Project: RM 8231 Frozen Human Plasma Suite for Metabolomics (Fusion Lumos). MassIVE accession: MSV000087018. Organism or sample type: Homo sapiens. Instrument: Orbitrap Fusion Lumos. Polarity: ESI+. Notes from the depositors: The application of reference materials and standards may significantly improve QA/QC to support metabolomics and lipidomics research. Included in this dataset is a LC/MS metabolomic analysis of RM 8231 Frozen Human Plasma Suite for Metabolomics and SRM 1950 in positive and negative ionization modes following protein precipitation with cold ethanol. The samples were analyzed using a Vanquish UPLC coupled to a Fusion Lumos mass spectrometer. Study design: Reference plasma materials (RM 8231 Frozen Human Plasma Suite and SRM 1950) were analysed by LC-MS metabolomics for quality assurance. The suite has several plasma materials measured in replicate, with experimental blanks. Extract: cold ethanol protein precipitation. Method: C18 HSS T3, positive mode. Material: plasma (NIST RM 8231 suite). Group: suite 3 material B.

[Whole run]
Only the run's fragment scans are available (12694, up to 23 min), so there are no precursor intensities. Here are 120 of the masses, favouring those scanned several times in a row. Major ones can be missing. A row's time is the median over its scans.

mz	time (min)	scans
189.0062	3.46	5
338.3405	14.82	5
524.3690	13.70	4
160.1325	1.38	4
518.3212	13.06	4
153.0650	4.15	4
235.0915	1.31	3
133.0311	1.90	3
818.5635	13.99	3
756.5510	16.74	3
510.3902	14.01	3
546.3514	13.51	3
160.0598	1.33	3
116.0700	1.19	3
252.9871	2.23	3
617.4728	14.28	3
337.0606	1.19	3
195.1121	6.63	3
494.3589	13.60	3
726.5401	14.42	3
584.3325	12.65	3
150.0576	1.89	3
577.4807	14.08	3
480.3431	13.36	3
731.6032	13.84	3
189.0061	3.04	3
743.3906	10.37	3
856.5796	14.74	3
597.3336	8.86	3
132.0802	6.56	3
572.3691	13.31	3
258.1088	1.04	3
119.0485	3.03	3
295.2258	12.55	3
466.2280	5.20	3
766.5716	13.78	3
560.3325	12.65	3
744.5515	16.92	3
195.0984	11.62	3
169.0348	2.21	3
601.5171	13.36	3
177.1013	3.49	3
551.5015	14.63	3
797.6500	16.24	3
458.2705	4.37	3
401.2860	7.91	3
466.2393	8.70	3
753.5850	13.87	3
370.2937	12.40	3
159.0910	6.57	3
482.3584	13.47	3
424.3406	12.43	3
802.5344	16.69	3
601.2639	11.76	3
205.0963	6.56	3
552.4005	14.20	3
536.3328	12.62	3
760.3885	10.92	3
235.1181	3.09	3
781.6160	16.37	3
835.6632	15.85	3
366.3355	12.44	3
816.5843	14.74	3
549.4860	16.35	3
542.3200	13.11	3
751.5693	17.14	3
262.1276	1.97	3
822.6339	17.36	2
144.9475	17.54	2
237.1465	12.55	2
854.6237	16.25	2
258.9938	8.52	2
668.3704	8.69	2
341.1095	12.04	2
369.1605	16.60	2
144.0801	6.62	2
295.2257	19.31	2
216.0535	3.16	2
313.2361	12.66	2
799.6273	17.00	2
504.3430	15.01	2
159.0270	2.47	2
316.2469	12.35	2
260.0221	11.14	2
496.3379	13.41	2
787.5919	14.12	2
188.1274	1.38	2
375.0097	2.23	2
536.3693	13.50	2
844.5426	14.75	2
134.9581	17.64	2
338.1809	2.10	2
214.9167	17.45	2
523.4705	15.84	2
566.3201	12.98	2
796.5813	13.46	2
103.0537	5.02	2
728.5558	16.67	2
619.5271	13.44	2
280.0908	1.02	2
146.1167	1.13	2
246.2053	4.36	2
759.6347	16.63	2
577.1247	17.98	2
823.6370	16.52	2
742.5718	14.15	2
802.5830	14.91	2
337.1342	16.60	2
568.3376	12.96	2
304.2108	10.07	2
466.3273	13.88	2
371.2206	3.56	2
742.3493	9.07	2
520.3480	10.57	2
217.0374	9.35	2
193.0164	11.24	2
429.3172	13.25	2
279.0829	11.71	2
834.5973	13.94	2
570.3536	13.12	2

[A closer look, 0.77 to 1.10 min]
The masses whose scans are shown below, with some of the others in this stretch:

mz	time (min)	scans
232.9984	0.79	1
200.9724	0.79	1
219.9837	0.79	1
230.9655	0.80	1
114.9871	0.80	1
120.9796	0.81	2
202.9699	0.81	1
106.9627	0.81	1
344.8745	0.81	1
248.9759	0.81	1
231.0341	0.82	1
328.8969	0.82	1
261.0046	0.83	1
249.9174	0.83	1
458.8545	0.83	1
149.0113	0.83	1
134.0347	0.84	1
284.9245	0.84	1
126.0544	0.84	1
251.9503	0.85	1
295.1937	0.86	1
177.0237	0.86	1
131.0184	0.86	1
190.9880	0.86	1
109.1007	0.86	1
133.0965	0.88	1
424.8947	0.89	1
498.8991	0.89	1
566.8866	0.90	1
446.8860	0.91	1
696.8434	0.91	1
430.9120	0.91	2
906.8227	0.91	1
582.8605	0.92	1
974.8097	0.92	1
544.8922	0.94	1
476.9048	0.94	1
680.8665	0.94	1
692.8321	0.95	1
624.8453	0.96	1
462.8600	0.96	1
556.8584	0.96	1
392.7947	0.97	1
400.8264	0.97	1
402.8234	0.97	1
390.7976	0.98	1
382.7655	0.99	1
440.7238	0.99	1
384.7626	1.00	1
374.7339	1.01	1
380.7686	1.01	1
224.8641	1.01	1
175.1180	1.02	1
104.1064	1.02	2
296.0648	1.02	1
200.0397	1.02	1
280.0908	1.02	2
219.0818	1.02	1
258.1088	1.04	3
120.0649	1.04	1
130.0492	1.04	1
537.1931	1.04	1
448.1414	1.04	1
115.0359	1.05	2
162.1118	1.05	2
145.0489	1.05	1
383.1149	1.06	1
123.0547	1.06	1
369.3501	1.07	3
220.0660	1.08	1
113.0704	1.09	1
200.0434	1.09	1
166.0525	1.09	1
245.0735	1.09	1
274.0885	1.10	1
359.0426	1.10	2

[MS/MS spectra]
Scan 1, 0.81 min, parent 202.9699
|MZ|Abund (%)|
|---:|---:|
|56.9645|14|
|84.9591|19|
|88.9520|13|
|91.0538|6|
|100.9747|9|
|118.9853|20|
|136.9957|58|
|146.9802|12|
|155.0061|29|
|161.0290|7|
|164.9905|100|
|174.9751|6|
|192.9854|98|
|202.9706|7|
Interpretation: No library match. No confident formula.

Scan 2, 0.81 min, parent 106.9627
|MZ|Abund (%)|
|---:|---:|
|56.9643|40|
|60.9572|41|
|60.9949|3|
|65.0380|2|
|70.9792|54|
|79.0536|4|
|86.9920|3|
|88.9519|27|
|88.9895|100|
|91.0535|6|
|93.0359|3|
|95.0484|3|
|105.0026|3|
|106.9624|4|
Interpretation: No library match. No confident formula. Precursor loses H2O to 88.9519, CH2O2 to 60.9572.

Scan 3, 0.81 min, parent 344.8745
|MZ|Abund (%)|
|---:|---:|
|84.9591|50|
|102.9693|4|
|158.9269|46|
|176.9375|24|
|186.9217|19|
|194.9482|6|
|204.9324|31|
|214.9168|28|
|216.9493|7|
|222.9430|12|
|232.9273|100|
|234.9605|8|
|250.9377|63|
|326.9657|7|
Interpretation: Reads as inorganic or metal-containing ion. Confidence 0.80.

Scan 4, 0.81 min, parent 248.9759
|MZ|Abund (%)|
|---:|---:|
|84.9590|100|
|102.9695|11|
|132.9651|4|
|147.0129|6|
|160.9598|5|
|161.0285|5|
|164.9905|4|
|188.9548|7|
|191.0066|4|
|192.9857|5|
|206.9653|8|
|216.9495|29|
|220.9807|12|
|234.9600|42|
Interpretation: Reads as inorganic or metal-containing ion. Confidence 0.80.

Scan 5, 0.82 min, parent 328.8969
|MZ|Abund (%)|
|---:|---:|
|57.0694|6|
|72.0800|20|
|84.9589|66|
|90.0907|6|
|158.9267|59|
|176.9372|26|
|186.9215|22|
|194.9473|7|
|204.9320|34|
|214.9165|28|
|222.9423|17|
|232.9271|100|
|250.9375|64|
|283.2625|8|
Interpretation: Reads as inorganic or metal-containing ion. Confidence 0.80.

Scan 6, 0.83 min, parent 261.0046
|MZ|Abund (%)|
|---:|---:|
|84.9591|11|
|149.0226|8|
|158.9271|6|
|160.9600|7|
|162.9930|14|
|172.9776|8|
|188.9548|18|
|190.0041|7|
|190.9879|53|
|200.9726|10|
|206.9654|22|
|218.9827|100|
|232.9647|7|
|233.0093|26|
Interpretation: Reads as inorganic or metal-containing ion. Confidence 0.80.

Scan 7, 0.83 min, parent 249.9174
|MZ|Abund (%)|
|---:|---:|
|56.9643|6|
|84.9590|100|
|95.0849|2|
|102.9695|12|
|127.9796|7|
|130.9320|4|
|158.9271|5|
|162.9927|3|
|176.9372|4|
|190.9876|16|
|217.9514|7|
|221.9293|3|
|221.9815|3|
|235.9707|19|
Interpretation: Reads as inorganic or metal-containing ion. Confidence 0.80.

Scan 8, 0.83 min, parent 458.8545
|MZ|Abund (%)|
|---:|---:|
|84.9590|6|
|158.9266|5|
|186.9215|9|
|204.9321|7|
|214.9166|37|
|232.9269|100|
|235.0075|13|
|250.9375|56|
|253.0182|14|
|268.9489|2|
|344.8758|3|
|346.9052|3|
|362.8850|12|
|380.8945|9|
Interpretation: Reads as inorganic or metal-containing ion. Confidence 0.80.

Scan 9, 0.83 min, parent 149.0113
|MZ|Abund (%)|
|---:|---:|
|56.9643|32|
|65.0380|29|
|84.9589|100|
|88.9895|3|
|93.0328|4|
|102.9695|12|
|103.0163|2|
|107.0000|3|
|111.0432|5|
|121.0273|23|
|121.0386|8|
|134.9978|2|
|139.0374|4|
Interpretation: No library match. No confident formula. Precursor loses C2H6O to 102.9695.

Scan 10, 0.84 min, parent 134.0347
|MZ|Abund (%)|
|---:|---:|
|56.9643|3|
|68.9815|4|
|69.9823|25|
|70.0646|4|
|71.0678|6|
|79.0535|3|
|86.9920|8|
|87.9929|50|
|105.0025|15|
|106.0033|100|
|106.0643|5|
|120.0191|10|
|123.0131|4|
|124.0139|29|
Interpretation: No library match. No confident formula. Precursor loses C2H4 to 106.0033, C2H6O to 87.9929.

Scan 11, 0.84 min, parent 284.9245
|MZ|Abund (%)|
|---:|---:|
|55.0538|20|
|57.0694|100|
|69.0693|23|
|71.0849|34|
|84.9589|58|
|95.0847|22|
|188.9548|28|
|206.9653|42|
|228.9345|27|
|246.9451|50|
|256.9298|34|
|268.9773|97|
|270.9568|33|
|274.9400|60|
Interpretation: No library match. No confident formula. Precursor loses CO to 256.9298. Low-mass fragments fit 71.0849 C5H11+, 69.0693 C5H9+, 57.0694 C4H9+, 55.0538 C4H7+.

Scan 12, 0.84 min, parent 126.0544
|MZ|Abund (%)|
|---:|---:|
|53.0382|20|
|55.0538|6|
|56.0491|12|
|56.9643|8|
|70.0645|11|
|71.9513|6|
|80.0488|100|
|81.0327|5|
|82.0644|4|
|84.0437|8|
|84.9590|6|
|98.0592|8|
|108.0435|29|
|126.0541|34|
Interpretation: Likely formula C6H7NO2 ([M+H]+, ion C6H8NO2+). Confidence 0.76.
Assigned peaks:
m/z 53.0382 C4H5+
m/z 55.0538 C4H7+
m/z 56.0491 C3H6N+
m/z 70.0645 C4H8N+
m/z 80.0488 C5H6N+
m/z 81.0327 C5H5O+
m/z 84.0437 C4H6NO+
m/z 98.0592 C5H8NO+
m/z 108.0435 C6H6NO+
m/z 126.0541 C6H8NO2+ precursor
Ranked candidates for C6H7NO2 [M+H]+:
4-Aminocatechol, Nc1ccc(O)c(O)c1 (11%)
4-iminocyclohexa-1,5-diene-1,3-diol, N=C1C=CC(O)=CC1O (4%)
3-aminobenzene-1,2-diol, Nc1cccc(O)c1O (3%)
something else (82%)

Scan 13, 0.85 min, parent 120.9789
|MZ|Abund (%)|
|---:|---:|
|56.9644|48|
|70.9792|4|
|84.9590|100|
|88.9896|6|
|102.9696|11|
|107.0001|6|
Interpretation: Reads as inorganic or metal-containing ion. Confidence 0.80.

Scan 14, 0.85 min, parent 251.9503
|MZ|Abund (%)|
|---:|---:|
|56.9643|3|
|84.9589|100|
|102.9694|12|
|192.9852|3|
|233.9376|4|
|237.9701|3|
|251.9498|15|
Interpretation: Reads as inorganic or metal-containing ion. Confidence 0.80.

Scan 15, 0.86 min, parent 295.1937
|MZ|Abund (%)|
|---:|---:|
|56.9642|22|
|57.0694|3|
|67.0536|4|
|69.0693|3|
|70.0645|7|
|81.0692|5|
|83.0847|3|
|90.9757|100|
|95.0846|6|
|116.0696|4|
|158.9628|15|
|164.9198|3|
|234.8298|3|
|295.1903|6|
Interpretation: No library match. No confident formula. Low-mass fragments fit 95.0846 C7H11+, 70.0645 C4H8N+.

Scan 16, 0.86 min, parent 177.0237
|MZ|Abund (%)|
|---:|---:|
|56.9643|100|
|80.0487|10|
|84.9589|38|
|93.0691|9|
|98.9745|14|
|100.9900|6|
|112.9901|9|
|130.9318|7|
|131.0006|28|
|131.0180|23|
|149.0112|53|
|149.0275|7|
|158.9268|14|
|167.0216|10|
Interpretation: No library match. No confident formula. Precursor loses CH2O2 to 131.0180.

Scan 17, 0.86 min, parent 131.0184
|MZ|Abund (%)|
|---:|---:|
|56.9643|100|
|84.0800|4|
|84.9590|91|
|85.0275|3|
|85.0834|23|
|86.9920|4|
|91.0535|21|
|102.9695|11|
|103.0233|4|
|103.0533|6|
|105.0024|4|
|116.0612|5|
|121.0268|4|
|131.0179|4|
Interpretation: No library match. No confident formula.

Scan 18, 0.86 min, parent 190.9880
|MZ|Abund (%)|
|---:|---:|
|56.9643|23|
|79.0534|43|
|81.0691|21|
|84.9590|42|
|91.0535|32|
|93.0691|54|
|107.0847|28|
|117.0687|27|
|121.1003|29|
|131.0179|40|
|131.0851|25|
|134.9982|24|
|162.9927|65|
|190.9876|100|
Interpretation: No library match. No confident formula. Precursor loses CO to 162.9927.

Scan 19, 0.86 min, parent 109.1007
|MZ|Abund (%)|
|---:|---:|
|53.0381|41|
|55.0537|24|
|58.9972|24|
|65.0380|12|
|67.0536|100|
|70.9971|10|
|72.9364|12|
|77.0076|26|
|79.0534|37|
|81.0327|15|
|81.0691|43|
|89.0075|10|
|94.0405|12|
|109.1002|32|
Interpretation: The ion is C8H13+. Confidence 0.99.
Assigned peaks:
m/z 53.0381 C4H5+
m/z 55.0537 C4H7+
m/z 65.0380 C5H5+
m/z 67.0536 C5H7+
m/z 79.0534 C6H7+
m/z 81.0691 C6H9+
m/z 109.1002 C8H13+ precursor

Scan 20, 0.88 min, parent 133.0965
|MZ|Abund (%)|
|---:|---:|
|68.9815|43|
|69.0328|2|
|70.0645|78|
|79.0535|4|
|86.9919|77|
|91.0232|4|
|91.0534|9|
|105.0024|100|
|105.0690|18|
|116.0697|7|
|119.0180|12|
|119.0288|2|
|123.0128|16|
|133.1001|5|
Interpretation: The ion is C5H13N2O2+. Some main peaks are unassigned, so the spectrum may be mixed.

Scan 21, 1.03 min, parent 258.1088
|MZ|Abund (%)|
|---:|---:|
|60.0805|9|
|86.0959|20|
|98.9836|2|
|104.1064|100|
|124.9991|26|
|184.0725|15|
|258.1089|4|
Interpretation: C8H20NO6P, seen as [M+H]+. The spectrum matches Glycero-3-phosphocholine, C[N+](C)(C)CCOP(=O)([O-])OCC(O)CO (MSI level 2). A positional isomer or stereoisomer could give the same spectrum. Belongs to Lipids and lipid-like molecules > Glycerophospholipids.
Assigned peaks:
m/z 60.0805 C3H10N+
m/z 86.0959 C5H12N+
m/z 98.9836 H4O4P+
m/z 104.1064 C5H14NO+
m/z 124.9991 C2H6O4P+
m/z 184.0725 C5H15NO4P+
m/z 258.1089 C8H21NO6P+ precursor

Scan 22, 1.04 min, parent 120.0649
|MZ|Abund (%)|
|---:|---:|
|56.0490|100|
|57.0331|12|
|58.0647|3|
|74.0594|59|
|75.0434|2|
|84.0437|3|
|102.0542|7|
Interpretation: Likely formula C4H9NO3 ([M+H]+, ion C4H10NO3+). Confidence 0.99. Likely class: Carboxylic acids and derivatives.
Assigned peaks:
m/z 56.0490 C3H6N+
m/z 57.0331 C3H5O+
m/z 74.0594 C3H8NO+
m/z 102.0542 C4H8NO2+
Ranked candidates for C4H9NO3 [M+H]+:
threonine, CC(O)C(N)C(=O)O (16%)
something else (84%)

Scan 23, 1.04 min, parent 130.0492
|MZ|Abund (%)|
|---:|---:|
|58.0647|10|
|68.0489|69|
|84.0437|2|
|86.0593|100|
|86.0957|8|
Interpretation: The ion is C5H8NO3+. Confidence 0.99.
Assigned peaks:
m/z 58.0647 C3H8N+
m/z 68.0489 C4H6N+
m/z 86.0593 C4H8NO+

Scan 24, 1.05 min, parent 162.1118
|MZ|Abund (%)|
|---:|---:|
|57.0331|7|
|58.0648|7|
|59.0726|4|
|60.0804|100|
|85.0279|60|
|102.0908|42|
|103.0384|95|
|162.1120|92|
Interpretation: The ion is C7H16NO3+. Confidence 1.00. Likely class: Organonitrogen compounds.
Assigned peaks:
m/z 57.0331 C3H5O+
m/z 58.0648 C3H8N+
m/z 60.0804 C3H10N+
m/z 85.0279 C4H5O2+
m/z 102.0908 C5H12NO+
m/z 103.0384 C4H7O3+
m/z 162.1120 C7H16NO3+ precursor

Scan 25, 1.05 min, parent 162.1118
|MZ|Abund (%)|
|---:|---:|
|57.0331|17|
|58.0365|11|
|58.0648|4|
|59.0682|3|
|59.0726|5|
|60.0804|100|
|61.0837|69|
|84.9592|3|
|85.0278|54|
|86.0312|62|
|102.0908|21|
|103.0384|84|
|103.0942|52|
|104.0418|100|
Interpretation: The ion is C7H16NO3+. Some main peaks are unassigned, so the spectrum may be mixed.

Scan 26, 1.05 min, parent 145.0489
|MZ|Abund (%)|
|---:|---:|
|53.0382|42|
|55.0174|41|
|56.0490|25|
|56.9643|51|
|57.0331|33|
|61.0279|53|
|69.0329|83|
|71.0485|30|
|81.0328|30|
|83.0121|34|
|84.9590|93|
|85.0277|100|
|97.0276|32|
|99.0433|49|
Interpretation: The ion is C6H9O4+. Confidence 1.00.
Assigned peaks:
m/z 53.0382 C4H5+
m/z 55.0174 C3H3O+
m/z 57.0331 C3H5O+
m/z 61.0279 C2H5O2+
m/z 69.0329 C4H5O+
m/z 71.0485 C4H7O+
m/z 81.0328 C5H5O+
m/z 83.0121 C4H3O2+
m/z 85.0277 C4H5O2+
m/z 97.0276 C5H5O2+
m/z 99.0433 C5H7O2+

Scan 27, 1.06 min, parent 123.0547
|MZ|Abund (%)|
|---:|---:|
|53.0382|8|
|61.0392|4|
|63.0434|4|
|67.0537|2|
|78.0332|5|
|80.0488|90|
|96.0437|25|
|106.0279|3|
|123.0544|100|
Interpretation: Neutral formula C6H6N2O ([M+H]+); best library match Nicotinamide, SMILES NC(=O)c1cccnc1. Compound class: Organoheterocyclic compounds / Pyridines and derivatives.
Assigned peaks:
m/z 53.0382 C4H5+
m/z 78.0332 C5H4N+
m/z 80.0488 C5H6N+
m/z 96.0437 C5H6NO+
m/z 106.0279 C6H4NO+
m/z 123.0544 C6H7N2O+ precursor

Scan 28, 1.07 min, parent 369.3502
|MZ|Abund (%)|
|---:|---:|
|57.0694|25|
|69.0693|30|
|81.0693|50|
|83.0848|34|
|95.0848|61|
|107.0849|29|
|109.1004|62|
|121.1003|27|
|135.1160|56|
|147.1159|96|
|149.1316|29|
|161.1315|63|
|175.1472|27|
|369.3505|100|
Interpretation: The ion is C27H45+. Confidence 1.00. Likely class: Steroids and steroid derivatives.
Assigned peaks:
m/z 57.0694 C4H9+
m/z 69.0693 C5H9+
m/z 81.0693 C6H9+
m/z 83.0848 C6H11+
m/z 95.0848 C7H11+
m/z 107.0849 C8H11+
m/z 109.1004 C8H13+
m/z 121.1003 C9H13+
m/z 135.1160 C10H15+
m/z 147.1159 C11H15+
m/z 149.1316 C11H17+
m/z 161.1315 C12H17+
m/z 175.1472 C13H19+
m/z 369.3505 C27H45+ precursor

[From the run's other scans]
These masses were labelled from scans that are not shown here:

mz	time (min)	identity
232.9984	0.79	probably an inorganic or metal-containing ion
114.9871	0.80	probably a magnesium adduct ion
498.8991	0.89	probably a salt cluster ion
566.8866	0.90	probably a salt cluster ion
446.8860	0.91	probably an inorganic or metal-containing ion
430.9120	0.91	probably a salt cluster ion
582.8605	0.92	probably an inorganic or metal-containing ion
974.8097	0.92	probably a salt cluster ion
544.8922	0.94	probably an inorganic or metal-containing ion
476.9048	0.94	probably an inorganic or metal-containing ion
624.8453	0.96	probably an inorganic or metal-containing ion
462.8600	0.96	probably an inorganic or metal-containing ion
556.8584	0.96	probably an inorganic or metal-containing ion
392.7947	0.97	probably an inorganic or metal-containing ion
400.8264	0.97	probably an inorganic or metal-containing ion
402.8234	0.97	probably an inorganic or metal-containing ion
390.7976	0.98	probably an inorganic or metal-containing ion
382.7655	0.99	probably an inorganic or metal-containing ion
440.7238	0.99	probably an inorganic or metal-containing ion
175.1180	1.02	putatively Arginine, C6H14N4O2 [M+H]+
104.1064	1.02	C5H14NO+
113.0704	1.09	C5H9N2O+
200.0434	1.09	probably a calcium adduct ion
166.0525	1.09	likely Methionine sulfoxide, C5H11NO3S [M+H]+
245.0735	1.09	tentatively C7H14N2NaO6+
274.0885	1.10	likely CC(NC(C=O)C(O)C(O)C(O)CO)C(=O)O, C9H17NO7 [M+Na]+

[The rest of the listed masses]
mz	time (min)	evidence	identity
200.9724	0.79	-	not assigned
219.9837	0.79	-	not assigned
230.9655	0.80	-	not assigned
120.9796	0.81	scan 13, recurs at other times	probably an inorganic or metal-containing ion (perhaps background, or a peak's tail)
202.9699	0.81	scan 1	not assigned
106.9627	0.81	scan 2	not assigned
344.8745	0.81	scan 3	probably an inorganic or metal-containing ion
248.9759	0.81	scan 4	probably an inorganic or metal-containing ion
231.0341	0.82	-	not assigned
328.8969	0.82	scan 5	probably an inorganic or metal-containing ion
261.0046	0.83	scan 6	probably an inorganic or metal-containing ion
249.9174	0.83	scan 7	probably an inorganic or metal-containing ion
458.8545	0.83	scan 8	probably an inorganic or metal-containing ion
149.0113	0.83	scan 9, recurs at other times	not assigned (perhaps background, or a peak's tail)
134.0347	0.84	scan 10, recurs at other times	not assigned (perhaps background, or a peak's tail)
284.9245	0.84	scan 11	not assigned
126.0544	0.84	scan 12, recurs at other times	probably C6H7NO2 [M+H]+ (perhaps background, or a peak's tail)
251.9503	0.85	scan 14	probably an inorganic or metal-containing ion
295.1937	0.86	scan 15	not assigned
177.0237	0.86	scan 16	not assigned
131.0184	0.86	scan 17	not assigned
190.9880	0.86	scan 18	not assigned
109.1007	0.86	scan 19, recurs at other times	C8H13+ (perhaps background, or a peak's tail)
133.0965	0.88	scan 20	probably C5H13N2O2+ (the spectrum may be mixed)
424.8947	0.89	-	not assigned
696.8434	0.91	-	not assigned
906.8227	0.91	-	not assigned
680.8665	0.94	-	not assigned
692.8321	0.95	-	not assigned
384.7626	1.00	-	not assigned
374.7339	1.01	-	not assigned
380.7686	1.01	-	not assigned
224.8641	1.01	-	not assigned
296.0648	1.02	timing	probably [M+K]+ of the molecule that gives 258.1088 (putatively Glycero-3-phosphocholine)
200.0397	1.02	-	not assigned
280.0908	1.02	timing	probably [M+Na]+ of the molecule that gives 258.1088 (putatively Glycero-3-phosphocholine)
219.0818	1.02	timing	probably [M+2Na-H]+ of the molecule that gives 175.1180 (putatively Arginine)
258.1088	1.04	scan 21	putatively Glycero-3-phosphocholine, C8H20NO6P [M+H]+
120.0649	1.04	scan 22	probably C4H9NO3 [M+H]+
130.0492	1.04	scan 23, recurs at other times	C5H8NO3+ (perhaps background, or a peak's tail)
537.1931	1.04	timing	probably [2M+Na]+ of the molecule that gives 258.1088 (putatively Glycero-3-phosphocholine)
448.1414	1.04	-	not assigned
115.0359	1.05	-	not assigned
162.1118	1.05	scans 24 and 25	C7H16NO3+
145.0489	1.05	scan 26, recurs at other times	C6H9O4+ (perhaps background, or a peak's tail)
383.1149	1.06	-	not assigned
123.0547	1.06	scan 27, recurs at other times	putatively Nicotinamide, C6H6N2O [M+H]+ (perhaps background, or a peak's tail)
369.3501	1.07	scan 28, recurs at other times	C27H45+ (perhaps background, or a peak's tail)
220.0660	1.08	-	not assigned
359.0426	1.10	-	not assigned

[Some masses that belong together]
- At 1.02 min, 2 masses probably come from one molecule, putatively Arginine (C6H14N4O2): 175.1180 [M+H]+ and 219.0818 [M+2Na-H]+.
- At 1.04 min, 4 masses probably come from one molecule, putatively Glycero-3-phosphocholine (C8H20NO6P): 258.1088 [M+H]+, 280.0908 [M+Na]+, 296.0648 [M+K]+ and 537.1931 [2M+Na]+.